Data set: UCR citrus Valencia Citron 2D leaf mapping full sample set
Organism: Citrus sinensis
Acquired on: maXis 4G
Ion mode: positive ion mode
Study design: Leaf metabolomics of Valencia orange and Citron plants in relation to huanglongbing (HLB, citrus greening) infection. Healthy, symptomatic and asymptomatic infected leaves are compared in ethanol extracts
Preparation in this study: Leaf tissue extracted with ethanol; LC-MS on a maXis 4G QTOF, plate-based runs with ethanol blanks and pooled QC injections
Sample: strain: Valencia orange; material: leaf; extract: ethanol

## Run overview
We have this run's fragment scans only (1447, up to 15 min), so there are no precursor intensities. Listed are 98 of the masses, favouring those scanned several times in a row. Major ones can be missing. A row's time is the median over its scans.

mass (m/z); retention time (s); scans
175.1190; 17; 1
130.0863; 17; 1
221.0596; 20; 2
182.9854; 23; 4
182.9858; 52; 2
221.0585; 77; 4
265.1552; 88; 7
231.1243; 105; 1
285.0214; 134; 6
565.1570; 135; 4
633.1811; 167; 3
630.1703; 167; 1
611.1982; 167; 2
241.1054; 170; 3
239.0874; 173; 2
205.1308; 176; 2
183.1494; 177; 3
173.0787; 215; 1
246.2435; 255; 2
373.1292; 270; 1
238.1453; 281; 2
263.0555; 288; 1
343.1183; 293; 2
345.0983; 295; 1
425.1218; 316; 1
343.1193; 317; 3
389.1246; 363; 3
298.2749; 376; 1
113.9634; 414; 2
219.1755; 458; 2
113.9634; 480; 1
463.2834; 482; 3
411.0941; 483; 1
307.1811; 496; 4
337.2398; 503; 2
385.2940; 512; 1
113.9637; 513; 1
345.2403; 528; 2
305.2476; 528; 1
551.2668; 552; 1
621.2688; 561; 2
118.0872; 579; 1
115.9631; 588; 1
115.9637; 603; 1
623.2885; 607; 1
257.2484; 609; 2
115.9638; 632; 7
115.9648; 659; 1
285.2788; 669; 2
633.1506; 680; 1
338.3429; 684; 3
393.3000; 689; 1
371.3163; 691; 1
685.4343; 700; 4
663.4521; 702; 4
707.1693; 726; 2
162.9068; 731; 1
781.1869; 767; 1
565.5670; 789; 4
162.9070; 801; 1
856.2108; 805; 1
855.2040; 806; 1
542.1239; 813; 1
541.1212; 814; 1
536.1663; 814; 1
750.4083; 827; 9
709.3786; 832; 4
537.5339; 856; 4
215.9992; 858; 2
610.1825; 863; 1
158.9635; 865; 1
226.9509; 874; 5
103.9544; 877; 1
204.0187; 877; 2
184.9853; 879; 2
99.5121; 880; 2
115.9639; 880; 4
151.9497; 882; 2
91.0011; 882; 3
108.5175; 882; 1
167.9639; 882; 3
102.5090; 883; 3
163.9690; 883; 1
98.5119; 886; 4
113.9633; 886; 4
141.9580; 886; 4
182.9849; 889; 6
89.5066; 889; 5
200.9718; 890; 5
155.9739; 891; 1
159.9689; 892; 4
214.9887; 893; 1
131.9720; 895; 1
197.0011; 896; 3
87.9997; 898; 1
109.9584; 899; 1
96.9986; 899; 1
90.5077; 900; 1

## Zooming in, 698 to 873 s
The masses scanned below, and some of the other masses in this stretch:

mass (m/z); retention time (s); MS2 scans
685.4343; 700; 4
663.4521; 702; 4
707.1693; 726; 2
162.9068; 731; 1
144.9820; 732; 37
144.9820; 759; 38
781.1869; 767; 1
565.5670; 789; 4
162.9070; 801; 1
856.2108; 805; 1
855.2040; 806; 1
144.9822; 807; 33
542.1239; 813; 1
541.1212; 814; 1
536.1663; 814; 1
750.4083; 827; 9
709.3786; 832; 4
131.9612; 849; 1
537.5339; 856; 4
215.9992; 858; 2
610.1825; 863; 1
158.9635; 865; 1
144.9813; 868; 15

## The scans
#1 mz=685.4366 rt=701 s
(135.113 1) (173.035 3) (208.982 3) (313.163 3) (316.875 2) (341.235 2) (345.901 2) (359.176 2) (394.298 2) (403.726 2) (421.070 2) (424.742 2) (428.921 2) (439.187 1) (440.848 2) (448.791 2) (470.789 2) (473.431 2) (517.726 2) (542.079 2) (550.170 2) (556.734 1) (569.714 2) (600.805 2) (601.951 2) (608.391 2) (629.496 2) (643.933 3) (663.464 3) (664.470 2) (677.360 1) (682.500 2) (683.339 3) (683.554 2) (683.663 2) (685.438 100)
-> Composition C42H63NaO4P+; not identified further. Another ion of the same compound would help confirm this.

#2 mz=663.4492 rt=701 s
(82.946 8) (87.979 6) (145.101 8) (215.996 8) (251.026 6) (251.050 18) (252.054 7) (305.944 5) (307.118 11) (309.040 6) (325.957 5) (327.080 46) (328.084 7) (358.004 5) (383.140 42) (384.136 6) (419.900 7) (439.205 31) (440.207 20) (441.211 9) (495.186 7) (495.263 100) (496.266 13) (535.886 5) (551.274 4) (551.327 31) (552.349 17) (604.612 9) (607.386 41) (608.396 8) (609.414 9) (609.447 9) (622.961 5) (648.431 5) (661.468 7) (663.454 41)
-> Likely Tris(2,4-di-tert-butylphenyl)phosphate, CC(C)(C)c1ccc(OP(=O)(Oc2ccc(C(C)(C)C)cc2C(C)(C)C)Oc2ccc(C(C)(C)C)cc2C(C)(C)C)c(C(C)(C)C)c1 (C42H63O4P, [M+H]+). Likely class: Organic phosphoric acids and derivatives. This scan alone may not settle the call.
Ranked candidates for C42H63O4P [M+H]+:
- Tris(2,4-di-tert-butylphenyl)phosphate, CC(C)(C)c1ccc(OP(=O)(Oc2ccc(C(C)(C)C)cc2C(C)(C)C)Oc2ccc(C(C)(C)C)cc2C(C)(C)C)c(C(C)(C)C)c1, p=0.76
- tris(3,5-ditert-butylphenyl) phosphate, CC(C)(C)c1cc(OP(=O)(Oc2cc(C(C)(C)C)cc(C(C)(C)C)c2)Oc2cc(C(C)(C)C)cc(C(C)(C)C)c2)cc(C(C)(C)C)c1, p=0.03
- not listed, p=0.21

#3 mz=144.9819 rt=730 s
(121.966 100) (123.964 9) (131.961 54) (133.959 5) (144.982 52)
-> Likely inorganic or metal-containing ion.

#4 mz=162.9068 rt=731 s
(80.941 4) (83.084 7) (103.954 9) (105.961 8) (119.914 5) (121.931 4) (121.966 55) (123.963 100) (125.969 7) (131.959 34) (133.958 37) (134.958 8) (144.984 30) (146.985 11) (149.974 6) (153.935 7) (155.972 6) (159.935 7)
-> Likely inorganic or metal-containing ion.

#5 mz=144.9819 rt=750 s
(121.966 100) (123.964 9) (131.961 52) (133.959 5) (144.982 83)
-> Likely inorganic or metal-containing ion.

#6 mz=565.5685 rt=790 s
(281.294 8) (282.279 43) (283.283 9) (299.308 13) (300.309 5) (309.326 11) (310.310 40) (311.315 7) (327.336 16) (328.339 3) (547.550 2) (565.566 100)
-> Assigned ions: 327.336 C20H43N2O+, 310.310 C20H40NO+, 309.326 C20H41N2+, 282.279 C18H36NO+, 281.294 C18H37N2+. Likely N-[2-(hexadecanoylamino)ethyl]octadecanamide, CCCCCCCCCCCCCCCCCC(=O)NCCNC(=O)CCCCCCCCCCCCCCC or a close isomer (C36H72N2O2, [M+H]+). Likely class: Fatty Acyls.

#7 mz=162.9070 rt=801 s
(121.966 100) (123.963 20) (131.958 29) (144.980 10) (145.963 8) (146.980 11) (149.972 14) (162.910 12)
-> Likely inorganic or metal-containing ion.

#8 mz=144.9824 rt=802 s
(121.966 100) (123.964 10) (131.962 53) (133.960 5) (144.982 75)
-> Likely inorganic or metal-containing ion.

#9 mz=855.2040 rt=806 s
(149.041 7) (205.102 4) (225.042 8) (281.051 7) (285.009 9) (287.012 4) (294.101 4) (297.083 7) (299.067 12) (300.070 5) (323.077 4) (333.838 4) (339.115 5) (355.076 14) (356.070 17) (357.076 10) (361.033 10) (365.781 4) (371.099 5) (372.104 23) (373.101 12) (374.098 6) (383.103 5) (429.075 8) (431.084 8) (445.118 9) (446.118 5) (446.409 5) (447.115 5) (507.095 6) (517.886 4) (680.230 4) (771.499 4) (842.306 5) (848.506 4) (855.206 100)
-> Tentative composition C42H40NaO18+. This scan alone may not settle the call.

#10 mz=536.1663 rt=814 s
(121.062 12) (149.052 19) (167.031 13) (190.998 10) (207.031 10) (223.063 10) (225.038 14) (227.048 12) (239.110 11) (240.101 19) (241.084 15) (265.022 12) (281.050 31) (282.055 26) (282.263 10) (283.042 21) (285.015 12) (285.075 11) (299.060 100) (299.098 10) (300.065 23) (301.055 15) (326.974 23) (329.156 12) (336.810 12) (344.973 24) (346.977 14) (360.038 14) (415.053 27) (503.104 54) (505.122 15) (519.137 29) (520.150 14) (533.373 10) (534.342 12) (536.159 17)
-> Losses from the precursor: NH3 to 519.137, CH5N to 505.122.

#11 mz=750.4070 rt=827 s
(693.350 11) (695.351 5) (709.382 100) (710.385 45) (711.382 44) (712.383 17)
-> Candidate ion formulas, none certain: C39H60NO13+, score 0.18.

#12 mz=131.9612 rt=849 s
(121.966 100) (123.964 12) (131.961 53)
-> Likely inorganic or metal-containing ion. This scan alone may not settle the call.

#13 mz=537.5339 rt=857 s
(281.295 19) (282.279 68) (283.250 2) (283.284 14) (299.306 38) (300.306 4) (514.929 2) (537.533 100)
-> Assigned ions: 299.306 C18H39N2O+, 282.279 C18H36NO+, 281.295 C18H37N2+. [M+H]+ of C34H68N2O2; a weak lead is N-[2-(hexadecanoylamino)ethyl]hexadecanamide, CCCCCCCCCCCCCCCC(=O)NCCNC(=O)CCCCCCCCCCCCCCC or something close to it. Likely class: Fatty Acyls.

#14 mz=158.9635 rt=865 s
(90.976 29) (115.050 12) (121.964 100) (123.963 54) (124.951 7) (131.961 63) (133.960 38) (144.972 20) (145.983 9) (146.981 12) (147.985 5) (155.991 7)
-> Likely salt cluster ion.

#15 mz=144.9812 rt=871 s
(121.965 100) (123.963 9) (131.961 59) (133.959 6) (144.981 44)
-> Likely inorganic or metal-containing ion.

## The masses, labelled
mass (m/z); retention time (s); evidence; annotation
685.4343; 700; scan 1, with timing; probably [M+Na]+ of the molecule that gives 663.4521 (likely Tris(2,4-di-tert-butylphenyl)phosphate), usually a lab contaminant
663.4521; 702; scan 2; likely Tris(2,4-di-tert-butylphenyl)phosphate, C42H63O4P [M+H]+, usually a lab contaminant
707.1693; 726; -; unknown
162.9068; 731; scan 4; probably an inorganic or metal-containing ion
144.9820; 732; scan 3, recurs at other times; probably an inorganic or metal-containing ion (perhaps background, or a peak's tail)
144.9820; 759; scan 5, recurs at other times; probably an inorganic or metal-containing ion (perhaps background, or a peak's tail)
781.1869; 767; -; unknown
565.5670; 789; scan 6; likely N-[2-(hexadecanoylamino)ethyl]octadecanamide or an isomer, C36H72N2O2 [M+H]+, usually a lab contaminant
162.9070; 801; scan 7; probably an inorganic or metal-containing ion
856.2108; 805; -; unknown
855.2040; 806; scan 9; tentatively C42H40NaO18+
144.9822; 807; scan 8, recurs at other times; probably an inorganic or metal-containing ion (perhaps background, or a peak's tail)
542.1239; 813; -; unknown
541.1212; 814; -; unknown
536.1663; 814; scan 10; unknown
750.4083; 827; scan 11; unknown
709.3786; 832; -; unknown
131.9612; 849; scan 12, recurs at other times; probably an inorganic or metal-containing ion (perhaps background, or a peak's tail)
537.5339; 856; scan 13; tentatively N-[2-(hexadecanoylamino)ethyl]hexadecanamide or an isomer, C34H68N2O2 [M+H]+, usually a lab contaminant
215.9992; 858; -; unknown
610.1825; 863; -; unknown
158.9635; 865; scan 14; probably a salt cluster ion
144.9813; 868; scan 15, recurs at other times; probably an inorganic or metal-containing ion (perhaps background, or a peak's tail)

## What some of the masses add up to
- At 702 s, 2 masses probably come from one molecule, likely Tris(2,4-di-tert-butylphenyl)phosphate (C42H63O4P), usually a lab contaminant: 663.4521 [M+H]+ and 685.4343 [M+Na]+.